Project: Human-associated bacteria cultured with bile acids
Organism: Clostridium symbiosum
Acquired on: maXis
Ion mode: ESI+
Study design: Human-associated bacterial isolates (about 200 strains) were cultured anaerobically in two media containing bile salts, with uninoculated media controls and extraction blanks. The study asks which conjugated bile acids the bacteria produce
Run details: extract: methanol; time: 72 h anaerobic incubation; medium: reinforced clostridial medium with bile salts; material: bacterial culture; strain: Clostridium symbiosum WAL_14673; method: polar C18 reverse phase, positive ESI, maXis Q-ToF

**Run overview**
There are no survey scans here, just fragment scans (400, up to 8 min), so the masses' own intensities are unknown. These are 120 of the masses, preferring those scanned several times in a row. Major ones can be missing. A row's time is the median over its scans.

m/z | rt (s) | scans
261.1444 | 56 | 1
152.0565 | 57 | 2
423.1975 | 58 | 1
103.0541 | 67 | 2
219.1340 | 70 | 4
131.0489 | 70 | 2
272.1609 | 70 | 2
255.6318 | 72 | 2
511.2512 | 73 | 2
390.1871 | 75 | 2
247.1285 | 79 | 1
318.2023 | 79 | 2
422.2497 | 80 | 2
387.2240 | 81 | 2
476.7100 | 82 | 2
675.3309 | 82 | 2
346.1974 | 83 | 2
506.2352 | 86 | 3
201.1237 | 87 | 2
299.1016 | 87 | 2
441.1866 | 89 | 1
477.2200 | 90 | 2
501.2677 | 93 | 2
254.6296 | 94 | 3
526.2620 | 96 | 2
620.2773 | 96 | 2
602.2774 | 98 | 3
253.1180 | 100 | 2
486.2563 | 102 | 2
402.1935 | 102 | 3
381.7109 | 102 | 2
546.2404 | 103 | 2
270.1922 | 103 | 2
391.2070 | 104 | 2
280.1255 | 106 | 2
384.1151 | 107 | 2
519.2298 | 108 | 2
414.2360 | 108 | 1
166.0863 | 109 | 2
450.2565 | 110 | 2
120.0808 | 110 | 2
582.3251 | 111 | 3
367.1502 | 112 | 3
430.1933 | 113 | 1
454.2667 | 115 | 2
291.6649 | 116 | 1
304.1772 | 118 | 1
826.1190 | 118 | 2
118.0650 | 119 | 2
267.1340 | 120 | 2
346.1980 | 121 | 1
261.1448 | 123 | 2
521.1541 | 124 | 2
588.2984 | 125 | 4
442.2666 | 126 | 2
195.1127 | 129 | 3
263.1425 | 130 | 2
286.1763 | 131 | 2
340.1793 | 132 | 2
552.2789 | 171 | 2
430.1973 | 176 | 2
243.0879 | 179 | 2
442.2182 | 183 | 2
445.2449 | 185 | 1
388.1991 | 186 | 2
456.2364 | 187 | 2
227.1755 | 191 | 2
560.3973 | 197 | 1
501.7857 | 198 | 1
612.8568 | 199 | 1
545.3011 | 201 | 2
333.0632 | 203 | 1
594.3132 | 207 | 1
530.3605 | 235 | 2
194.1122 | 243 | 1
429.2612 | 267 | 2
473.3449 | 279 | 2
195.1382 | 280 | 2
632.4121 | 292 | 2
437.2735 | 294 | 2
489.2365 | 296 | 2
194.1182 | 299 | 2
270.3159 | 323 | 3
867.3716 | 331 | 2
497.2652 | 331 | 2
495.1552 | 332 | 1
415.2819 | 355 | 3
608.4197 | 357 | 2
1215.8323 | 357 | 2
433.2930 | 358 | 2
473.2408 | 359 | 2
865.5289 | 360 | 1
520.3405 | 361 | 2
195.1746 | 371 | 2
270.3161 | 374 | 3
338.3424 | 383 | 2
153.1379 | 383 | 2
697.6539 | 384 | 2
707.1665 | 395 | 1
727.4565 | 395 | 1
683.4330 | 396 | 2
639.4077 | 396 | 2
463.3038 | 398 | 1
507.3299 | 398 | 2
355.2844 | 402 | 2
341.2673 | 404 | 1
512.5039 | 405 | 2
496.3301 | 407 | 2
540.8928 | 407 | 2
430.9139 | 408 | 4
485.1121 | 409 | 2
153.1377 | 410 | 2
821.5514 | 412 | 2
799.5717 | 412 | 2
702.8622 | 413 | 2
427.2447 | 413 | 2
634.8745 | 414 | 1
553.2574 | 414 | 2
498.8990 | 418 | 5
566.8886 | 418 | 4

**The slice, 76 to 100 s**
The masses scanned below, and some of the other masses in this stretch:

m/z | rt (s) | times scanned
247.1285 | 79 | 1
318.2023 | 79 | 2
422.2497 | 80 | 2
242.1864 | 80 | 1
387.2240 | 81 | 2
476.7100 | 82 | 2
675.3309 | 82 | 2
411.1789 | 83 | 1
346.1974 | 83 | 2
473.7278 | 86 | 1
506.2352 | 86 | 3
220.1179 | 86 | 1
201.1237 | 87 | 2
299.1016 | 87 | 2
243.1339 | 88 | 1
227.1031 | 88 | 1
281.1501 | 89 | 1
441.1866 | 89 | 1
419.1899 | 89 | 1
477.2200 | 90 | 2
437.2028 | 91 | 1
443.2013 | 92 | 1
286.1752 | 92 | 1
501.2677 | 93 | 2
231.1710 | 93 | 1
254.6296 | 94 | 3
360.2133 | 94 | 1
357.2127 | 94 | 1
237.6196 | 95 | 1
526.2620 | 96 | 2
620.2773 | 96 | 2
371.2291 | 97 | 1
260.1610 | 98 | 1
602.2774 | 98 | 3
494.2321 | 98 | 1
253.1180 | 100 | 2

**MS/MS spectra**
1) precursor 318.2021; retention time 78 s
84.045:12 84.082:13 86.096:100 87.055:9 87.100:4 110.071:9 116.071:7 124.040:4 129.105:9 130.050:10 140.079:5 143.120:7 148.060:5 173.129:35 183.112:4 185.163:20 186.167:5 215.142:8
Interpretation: Likely formula C14H27N3O5 ([M+H]+, ion C14H28N3O5+). (p = 0.86).
Annotated peaks: 84.045 C4H6NO+; 84.082 C5H10N+; 86.096 C5H12N+; 87.055 C3H7N2O+; 110.071 C5H8N3+; 116.071 C5H10NO2+; 130.050 C5H8NO3+; 148.060 C5H10NO4+; 173.129 C8H17N2O2+; 183.112 C9H15N2O2+; 185.163 C10H21N2O+
Chance of each structure for C14H27N3O5 [M+H]+: Val-Leu-Ser, CC(C)CC(NC(=O)C(N)C(C)C)C(=O)NC(CO)C(=O)O: 0.07; Leu-Ser-Val, CC(C)CC(N)C(=O)NC(CO)C(=O)NC(C(=O)O)C(C)C: 0.04; Ser-Leu-Val, CC(C)CC(NC(=O)C(N)CO)C(=O)NC(C(=O)O)C(C)C: 0.04; Val-Ile-Ser, CCC(C)C(NC(=O)C(N)C(C)C)C(=O)NC(CO)C(=O)O: 0.03; not listed: 0.82

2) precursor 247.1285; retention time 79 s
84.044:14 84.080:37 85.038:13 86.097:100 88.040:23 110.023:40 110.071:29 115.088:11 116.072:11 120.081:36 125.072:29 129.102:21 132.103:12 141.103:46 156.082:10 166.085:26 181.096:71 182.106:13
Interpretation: Likely aspartylleucine, CC(C)CC(NC(=O)C(N)CC(=O)O)C(=O)O or a close isomer (C10H18N2O5, [M+H]+). (p = 0.76). Likely class: Carboxylic acids and derivatives.
Annotated peaks: 84.044 C4H6NO+; 84.080 C5H10N+; 86.097 C5H12N+; 88.040 C3H6NO2+; 110.023 C5H4NO2+; 120.081 C8H10N+; 129.102 C6H13N2O+; 132.103 C6H14NO2+; 181.096 C9H13N2O2+; 182.106 C9H14N2O2+•
Chance of each structure for C10H18N2O5 [M+H]+: aspartylleucine, CC(C)CC(NC(=O)C(N)CC(=O)O)C(=O)O: 0.35; Asp-Ile, CCC(C)C(NC(=O)C(N)CC(=O)O)C(=O)O: 0.04; not listed: 0.61

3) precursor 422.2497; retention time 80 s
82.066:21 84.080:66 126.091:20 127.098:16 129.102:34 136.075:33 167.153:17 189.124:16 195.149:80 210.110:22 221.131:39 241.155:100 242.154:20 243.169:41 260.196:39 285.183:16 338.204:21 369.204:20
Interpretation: Likely formula C18H35N3O8 ([M+H]+, ion C18H36N3O8+). (p = 0.75). Likely class: Carboxylic acids and derivatives. This scan alone may not settle the call.
Annotated peaks: 82.066 C5H8N+; 84.080 C5H10N+; 126.091 C7H12NO+; 129.102 C6H13N2O+; 136.075 C8H10NO+; 167.153 C10H19N2+; 189.124 C8H17N2O3+; 195.149 C11H19N2O+; 241.155 C12H21N2O3+; 242.154 C16H20NO+; 243.169 C12H23N2O3+; 260.196 C12H26N3O3+; 285.183 C17H23N3O+•

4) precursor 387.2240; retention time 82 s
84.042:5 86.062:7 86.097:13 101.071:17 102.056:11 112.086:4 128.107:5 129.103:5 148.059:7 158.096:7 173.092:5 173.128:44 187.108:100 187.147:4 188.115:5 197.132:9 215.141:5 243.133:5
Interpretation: Best ion formula, uncertain: C17H31N4O6+. (p = 0.67).
Annotated peaks: 86.097 C5H12N+; 101.071 C4H9N2O+; 112.086 C5H10N3+; 128.107 C7H14NO+; 158.096 C11H12N+; 173.092 C7H13N2O3+; 173.128 C8H17N2O2+; 187.108 C8H15N2O3+; 197.132 C15H17+; 243.133 C11H19N2O4+

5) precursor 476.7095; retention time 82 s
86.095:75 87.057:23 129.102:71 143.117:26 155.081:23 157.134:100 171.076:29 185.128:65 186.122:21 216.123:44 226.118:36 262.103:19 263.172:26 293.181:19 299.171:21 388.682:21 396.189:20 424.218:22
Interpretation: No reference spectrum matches. Formula: undetermined. By mass alone: 171.076 C7H11N2O3+, 157.134 C8H17N2O+, 129.102 C6H13N2O+, 86.095 C5H12N+. Often a marker: 86.095 (leucine or isoleucine immonium); isomers are possible.

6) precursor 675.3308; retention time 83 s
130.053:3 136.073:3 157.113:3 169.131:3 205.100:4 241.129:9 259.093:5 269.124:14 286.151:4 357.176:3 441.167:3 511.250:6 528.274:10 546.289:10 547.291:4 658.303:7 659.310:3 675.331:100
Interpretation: Best ion formula, uncertain: C27H47N8O12+. (p = 0.52).
Annotated peaks: 130.053 C8H6N2+•; 205.100 C16H13+; 286.151 C11H20N5O4+; 441.167 C12H25N8O10+; 546.289 C22H40N7O9+; 658.303 C27H44N7O12+; 659.310 C27H45N7O12+•; 675.331 C27H47N8O12+ precursor

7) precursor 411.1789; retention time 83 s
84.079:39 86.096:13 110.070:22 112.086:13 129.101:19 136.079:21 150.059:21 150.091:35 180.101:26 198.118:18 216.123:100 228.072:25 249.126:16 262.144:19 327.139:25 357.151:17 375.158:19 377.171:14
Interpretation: Likely formula C16H30N2O8S ([M+H]+, ion C16H31N2O8S+). This scan alone may not settle the call. (p = 0.77).
Annotated peaks: 86.096 C5H12N+; 129.101 C6H13N2O+; 136.079 C5H14NOS+; 150.059 C5H12NO2S+; 150.091 C9H12NO+; 180.101 C10H14NO2+; 216.123 C10H18NO4+; 228.072 C6H14NO8+; 249.126 C10H21N2O3S+; 262.144 C15H20NO3+; 375.158 C16H27N2O6S+
Chance of each structure for C16H30N2O8S [M+H]+: CSCCC(NC(=O)C(NCC(=O)C(O)C(O)C(O)CO)C(C)C)C(=O)O (in silico): 0.07; CSCCC(NC(=O)C(NCC1(O)OCC(O)C(O)C1O)C(C)C)C(=O)O (in silico): 0.03; not listed: 0.90

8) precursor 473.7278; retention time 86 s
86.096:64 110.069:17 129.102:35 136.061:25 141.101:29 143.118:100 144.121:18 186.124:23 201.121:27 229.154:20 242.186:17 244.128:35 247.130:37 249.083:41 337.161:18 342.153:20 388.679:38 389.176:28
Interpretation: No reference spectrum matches. Formula: undetermined. By mass alone: 143.118 C7H15N2O+, 129.102 C6H13N2O+, 86.096 C5H12N+. Often a marker: 86.096 (leucine or isoleucine immonium); isomers are possible.

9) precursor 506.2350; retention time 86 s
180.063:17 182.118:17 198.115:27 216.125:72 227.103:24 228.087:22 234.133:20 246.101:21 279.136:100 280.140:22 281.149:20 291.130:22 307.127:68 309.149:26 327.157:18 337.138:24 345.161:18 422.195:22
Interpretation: Likely formula C21H35N3O11 ([M+H]+, ion C21H36N3O11+). (p = 0.74).
Annotated peaks: 182.118 C10H16NO2+; 198.115 C13H14N2+•; 216.125 C13H16N2O+•; 227.103 C10H15N2O4+; 228.087 C10H14NO5+; 234.133 C10H20NO5+; 246.101 C16H12N3+; 281.149 C14H21N2O4+; 309.149 C20H21O3+
Chance of each structure for C21H35N3O11 [M+H]+: CC(C)C(NCC(=O)C(O)C(O)C(O)CO)C(=O)NC(CCC(=O)O)C(=O)N1CCCC1C(=O)O (in silico): 0.13; not listed: 0.87

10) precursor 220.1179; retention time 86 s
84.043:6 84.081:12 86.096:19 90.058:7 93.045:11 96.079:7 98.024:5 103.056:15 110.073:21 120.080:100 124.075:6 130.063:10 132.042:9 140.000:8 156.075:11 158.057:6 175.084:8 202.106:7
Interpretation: Best ion formula, uncertain: C9H18NO5+. (p = 0.84). Likely class: Carboxylic acids and derivatives.
Annotated peaks: 84.081 C5H10N+; 86.096 C5H12N+; 98.024 C4H4NO2+; 120.080 C8H10N+; 124.075 C7H10NO+; 202.106 C9H16NO4+
Chance of each structure for C9H17NO5 [M+H]+: pantothenic acid, CC(C)(CO)C(O)C(=O)NCCC(=O)O: 0.07; Hyacinthacine c4, CC1C(O)C(O)C2C(O)C(O)C(CO)N12: 0.03; not listed: 0.90

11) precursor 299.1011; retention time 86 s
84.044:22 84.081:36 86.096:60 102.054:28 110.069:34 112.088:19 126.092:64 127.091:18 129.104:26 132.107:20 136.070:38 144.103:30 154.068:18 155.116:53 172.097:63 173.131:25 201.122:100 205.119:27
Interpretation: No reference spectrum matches. Formula: undetermined. By mass alone: 172.097 C8H14NO3+, 102.054 C4H8NO2+, 86.096 C5H12N+, 84.081 C5H10N+, 84.044 C4H6NO+. Often a marker: 86.096 (leucine or isoleucine immonium), 84.081 (lysine or pipecolate immonium), 84.044 (glutamate or glutamine fragment); isomers are possible.

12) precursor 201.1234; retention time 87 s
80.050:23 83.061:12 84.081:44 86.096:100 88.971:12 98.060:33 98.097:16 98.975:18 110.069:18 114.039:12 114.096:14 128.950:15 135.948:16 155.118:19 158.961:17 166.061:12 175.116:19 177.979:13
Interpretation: Likely formula C9H16N2O3 ([M+H]+, ion C9H17N2O3+).

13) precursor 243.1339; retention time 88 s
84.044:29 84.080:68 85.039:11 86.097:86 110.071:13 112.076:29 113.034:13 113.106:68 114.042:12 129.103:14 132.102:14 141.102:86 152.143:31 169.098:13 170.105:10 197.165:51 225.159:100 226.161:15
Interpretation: Likely formula C11H18N2O4 ([M+H]+, ion C11H19N2O4+). (p = 0.89).
Annotated peaks: 84.044 C4H6NO+; 84.080 C5H10N+; 85.039 C3H5N2O+; 86.097 C5H12N+; 112.076 C6H10NO+; 113.034 C4H5N2O2+; 129.103 C6H13N2O+; 132.102 C6H14NO2+; 141.102 C7H13N2O+; 152.143 C10H18N+; 169.098 C8H13N2O2+

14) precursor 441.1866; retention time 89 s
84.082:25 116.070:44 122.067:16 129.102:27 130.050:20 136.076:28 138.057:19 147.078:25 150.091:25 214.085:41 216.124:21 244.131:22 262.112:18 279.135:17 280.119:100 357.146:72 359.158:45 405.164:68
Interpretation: Likely formula C20H28N2O9 ([M+H]+, ion C20H29N2O9+). This scan alone may not settle the call. (p = 0.89).
Annotated peaks: 116.070 C5H10NO2+; 129.102 C6H13N2O+; 130.050 C5H8NO3+; 136.076 C8H10NO+; 150.091 C9H12NO+; 214.085 C13H12NO2+; 216.124 C10H18NO4+; 280.119 C17H16N2O2+•; 357.146 C19H21N2O5+; 359.158 C19H23N2O5+; 405.164 C20H25N2O7+
Chance of each structure for C20H28N2O9 [M+H]+: O=C(CNC(Cc1ccc(O)cc1)C(=O)N1CCCC1C(=O)O)C(O)C(O)C(O)CO (in silico): 0.06; O=C(O)C1CCCN1C(=O)C(Cc1ccc(O)cc1)NCC1(O)OC(CO)C(O)C1O (in silico): 0.05; not listed: 0.89

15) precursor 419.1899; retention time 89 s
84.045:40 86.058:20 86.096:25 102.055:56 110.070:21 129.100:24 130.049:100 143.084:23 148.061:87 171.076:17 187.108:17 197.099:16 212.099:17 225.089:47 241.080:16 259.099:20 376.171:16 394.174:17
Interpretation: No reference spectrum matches. Formula: undetermined. By mass alone: 130.049 C5H8NO3+, 102.055 C4H8NO2+, 86.096 C5H12N+, 84.045 C4H6NO+. Often a marker: 86.096 (leucine or isoleucine immonium), 84.045 (glutamate or glutamine fragment); isomers are possible.

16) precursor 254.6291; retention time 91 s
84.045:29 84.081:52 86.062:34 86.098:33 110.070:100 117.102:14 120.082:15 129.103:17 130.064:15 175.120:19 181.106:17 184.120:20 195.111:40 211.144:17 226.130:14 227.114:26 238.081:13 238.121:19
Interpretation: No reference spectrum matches. Formula: undetermined.

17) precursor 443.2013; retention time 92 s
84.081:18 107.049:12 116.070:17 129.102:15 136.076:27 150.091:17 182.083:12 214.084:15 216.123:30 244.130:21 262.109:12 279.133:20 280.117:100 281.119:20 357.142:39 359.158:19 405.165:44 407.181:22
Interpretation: Best ion formula, uncertain: C20H31N2O9+. (p = 0.72).
Annotated peaks: 84.081 C5H10N+; 107.049 C7H7O+; 116.070 C5H10NO2+; 129.102 C6H13N2O+; 136.076 C8H10NO+; 150.091 C9H12NO+; 182.083 C12H10N2+•; 214.084 C10H14O5+•; 216.123 C10H18NO4+; 262.109 C17H14N2O+•; 279.133 C14H19N2O4+; 280.117 C14H18NO5+; 357.142 C19H21N2O5+; 359.158 C19H23N2O5+; 407.181 C20H27N2O7+
Chance of each structure for C20H30N2O9 [M+H]+: CC(C)C(NC(=O)C(Cc1ccc(O)cc1)NCC(=O)C(O)C(O)C(O)CO)C(=O)O (in silico): 0.06; CC(C)C(NC(=O)C(Cc1ccc(O)cc1)NCC1(O)OC(CO)C(O)C1O)C(=O)O (in silico): 0.05; not listed: 0.89

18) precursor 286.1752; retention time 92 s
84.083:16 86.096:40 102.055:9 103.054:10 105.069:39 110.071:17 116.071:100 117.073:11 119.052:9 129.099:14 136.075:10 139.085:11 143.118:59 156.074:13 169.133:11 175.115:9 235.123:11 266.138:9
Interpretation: Likely formula C13H23N3O4 ([M+H]+, ion C13H24N3O4+). (p = 0.76).
Annotated peaks: 86.096 C5H12N+; 102.055 C4H8NO2+; 103.054 C8H7+; 110.071 C5H8N3+; 116.071 C5H10NO2+; 136.075 C8H10NO+; 143.118 C7H15N2O+; 169.133 C9H17N2O+
Chance of each structure for C13H23N3O4 [M+H]+: CC(C)CC(N)C(=O)NCC(=O)N1CCCC1C(=O)O: 0.23; Gly-Leu-Pro, CC(C)CC(NC(=O)CN)C(=O)N1CCCC1C(=O)O: 0.11; Ile-Gly-Pro, CCC(C)C(N)C(=O)NCC(=O)N1CCCC1C(=O)O: 0.10; Gly-Ile-Pro, CCC(C)C(NC(=O)CN)C(=O)N1CCCC1C(=O)O: 0.06; Ala-Val-Pro, CC(N)C(=O)NC(C(=O)N1CCCC1C(=O)O)C(C)C: 0.05; not listed: 0.45

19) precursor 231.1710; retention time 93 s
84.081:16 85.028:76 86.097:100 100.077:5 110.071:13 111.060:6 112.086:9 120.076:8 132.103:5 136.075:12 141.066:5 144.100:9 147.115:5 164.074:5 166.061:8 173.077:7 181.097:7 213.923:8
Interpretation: Likely formula C11H22N2O3 ([M+H]+, ion C11H23N2O3+). (p = 0.72). Likely class: Carboxylic acids and derivatives.
Annotated peaks: 84.081 C5H10N+; 85.028 C4H5O2+; 86.097 C5H12N+; 136.075 C8H10NO+

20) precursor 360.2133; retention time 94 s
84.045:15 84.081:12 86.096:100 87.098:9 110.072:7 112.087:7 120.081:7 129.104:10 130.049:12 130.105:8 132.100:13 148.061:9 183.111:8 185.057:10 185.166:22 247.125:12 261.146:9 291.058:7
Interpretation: Likely formula C16H29N3O6 ([M+H]+, ion C16H30N3O6+). (p = 0.78).
Annotated peaks: 84.081 C5H10N+; 86.096 C5H12N+; 110.072 C5H8N3+; 112.087 C5H10N3+; 120.081 C8H10N+; 130.049 C5H8NO3+; 148.061 C5H10NO4+; 185.166 C10H21N2O+
Chance of each structure for C16H29N3O6 [M+H]+: Ile-Val-Glu, CCC(C)C(N)C(=O)NC(C(=O)NC(CCC(=O)O)C(=O)O)C(C)C: 0.11; Leu-Val-Glu, CC(C)CC(N)C(=O)NC(C(=O)NC(CCC(=O)O)C(=O)O)C(C)C: 0.08; Leu-Asp-Leu, CC(C)CC(N)C(=O)NC(CC(=O)O)C(=O)NC(CC(C)C)C(=O)O: 0.06; Val-Ile-Glu, CCC(C)C(NC(=O)C(N)C(C)C)C(=O)NC(CCC(=O)O)C(=O)O: 0.06; not listed: 0.69

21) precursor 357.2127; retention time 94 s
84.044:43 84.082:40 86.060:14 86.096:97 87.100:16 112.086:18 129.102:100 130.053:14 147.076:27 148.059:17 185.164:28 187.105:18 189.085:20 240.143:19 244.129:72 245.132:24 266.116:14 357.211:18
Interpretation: Tentatively Ile-Pro-Gln, CCC(C)C(N)C(=O)N1CCCC1C(=O)NC(CCC(N)=O)C(=O)O or a related isomer (C16H28N4O5, [M+H]+). This scan alone may not settle the call. (p = 0.52).
Annotated peaks: 84.044 C4H6NO+; 86.060 C4H8NO+; 86.096 C5H12N+; 112.086 C5H10N3+; 129.102 C6H13N2O+; 147.076 C5H11N2O3+; 185.164 C10H21N2O+; 244.129 C10H18N3O4+; 266.116 C14H18O5+•; 357.211 C16H29N4O5+ precursor
Chance of each structure for C16H28N4O5 [M+H]+: Ile-Pro-Gln, CCC(C)C(N)C(=O)N1CCCC1C(=O)NC(CCC(N)=O)C(=O)O: 0.31; Leu-Pro-Gln, CC(C)CC(N)C(=O)N1CCCC1C(=O)NC(CCC(N)=O)C(=O)O: 0.16; not listed: 0.53

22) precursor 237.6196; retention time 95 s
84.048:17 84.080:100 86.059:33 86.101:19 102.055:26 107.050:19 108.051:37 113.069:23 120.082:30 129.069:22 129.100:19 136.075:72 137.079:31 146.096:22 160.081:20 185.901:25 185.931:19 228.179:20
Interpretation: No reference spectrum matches. Formula: undetermined.

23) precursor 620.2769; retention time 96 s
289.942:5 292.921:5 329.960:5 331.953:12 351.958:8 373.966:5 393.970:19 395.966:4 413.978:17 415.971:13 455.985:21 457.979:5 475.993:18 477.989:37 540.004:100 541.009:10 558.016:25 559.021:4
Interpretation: Ion formula C25H42N5O13+; adduct and structure open. This scan alone may not settle the call. Much of the strong signal is not assigned to this ion.

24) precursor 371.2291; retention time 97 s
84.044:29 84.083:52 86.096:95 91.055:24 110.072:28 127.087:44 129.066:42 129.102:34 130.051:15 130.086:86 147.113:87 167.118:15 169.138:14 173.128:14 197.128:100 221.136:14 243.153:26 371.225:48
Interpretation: Best ion formula, uncertain: C17H31N4O5+. (p = 0.73).
Annotated peaks: 84.044 C4H6NO+; 86.096 C5H12N+; 91.055 C7H7+; 110.072 C5H8N3+; 127.087 C6H11N2O+; 129.066 C5H9N2O2+; 129.102 C6H13N2O+; 130.086 C6H12NO2+; 147.113 C6H15N2O2+; 167.118 C9H15N2O+; 173.128 C8H17N2O2+; 197.128 C10H17N2O2+; 371.225 C17H31N4O5+ precursor

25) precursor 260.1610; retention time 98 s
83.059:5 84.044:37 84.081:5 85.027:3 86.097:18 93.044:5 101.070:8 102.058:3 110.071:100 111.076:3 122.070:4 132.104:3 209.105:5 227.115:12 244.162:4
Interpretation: Likely formula C11H21N3O4 ([M+H]+, ion C11H22N3O4+). (p = 0.81).
Annotated peaks: 83.059 C4H7N2+; 84.044 C4H6NO+; 84.081 C5H10N+; 86.097 C5H12N+; 93.044 C5H5N2+; 101.070 C4H9N2O+; 110.071 C5H8N3+; 122.070 C6H8N3+; 227.115 C11H17NO4+•

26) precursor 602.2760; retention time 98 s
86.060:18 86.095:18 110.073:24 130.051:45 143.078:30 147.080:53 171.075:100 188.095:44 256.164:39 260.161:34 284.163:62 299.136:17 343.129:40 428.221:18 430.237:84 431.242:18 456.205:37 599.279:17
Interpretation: Likely formula C24H39N7O11 ([M+H]+, ion C24H40N7O11+). This scan alone may not settle the call. (p = 0.90).
Annotated peaks: 86.060 C4H8NO+; 130.051 C5H8NO3+; 147.080 C10H11O+; 171.075 C5H9N5O2+•; 256.164 C12H22N3O3+; 456.205 C14H30N7O10+

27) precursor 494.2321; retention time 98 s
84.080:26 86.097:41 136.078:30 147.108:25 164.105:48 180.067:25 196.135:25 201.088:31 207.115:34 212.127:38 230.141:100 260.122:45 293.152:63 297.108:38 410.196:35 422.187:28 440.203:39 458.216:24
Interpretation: Best ion formula, uncertain: C20H36N3O11+. This scan alone may not settle the call. (p = 0.71).
Annotated peaks: 84.080 C5H10N+; 212.127 C11H18NO3+; 230.141 C14H18N2O+•; 260.122 C10H18N3O5+; 422.187 C17H30N2O10+•; 440.203 C20H30N3O8+

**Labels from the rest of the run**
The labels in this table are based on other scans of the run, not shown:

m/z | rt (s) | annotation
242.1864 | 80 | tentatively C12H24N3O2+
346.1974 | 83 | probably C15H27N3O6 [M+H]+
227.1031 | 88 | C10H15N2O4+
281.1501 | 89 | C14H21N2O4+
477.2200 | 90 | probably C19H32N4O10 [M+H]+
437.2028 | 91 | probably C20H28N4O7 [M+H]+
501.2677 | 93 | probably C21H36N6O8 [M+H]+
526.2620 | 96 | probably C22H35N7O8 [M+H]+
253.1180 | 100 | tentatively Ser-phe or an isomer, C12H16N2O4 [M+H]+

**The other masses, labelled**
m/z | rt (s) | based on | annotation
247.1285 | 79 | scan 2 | likely aspartylleucine or an isomer, C10H18N2O5 [M+H]+
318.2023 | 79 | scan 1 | probably C14H27N3O5 [M+H]+
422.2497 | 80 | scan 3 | probably C18H35N3O8 [M+H]+
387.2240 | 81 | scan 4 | tentatively C17H31N4O6+
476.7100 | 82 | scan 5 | unlabelled
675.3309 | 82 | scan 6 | tentatively C27H47N8O12+
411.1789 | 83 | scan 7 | probably C16H30N2O8S [M+H]+
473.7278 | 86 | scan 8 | unlabelled
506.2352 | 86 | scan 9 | probably C21H35N3O11 [M+H]+
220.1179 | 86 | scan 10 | tentatively C9H18NO5+
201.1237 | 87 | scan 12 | probably C9H16N2O3 [M+H]+
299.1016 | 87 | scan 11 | unlabelled
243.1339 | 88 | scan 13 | probably C11H18N2O4 [M+H]+
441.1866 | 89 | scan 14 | probably C20H28N2O9 [M+H]+
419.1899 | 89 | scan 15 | unlabelled
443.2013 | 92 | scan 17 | tentatively C20H31N2O9+
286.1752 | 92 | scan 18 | probably C13H23N3O4 [M+H]+
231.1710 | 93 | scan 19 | probably C11H22N2O3 [M+H]+
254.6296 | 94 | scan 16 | unlabelled
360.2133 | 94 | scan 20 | probably C16H29N3O6 [M+H]+
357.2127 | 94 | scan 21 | tentatively Ile-Pro-Gln or an isomer, C16H28N4O5 [M+H]+
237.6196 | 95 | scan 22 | unlabelled
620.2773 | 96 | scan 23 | probably C25H42N5O13+ (the spectrum may be mixed)
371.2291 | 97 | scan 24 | tentatively C17H31N4O5+
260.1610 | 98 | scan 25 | probably C11H21N3O4 [M+H]+
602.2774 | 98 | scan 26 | probably C24H39N7O11 [M+H]+
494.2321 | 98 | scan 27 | tentatively C20H36N3O11+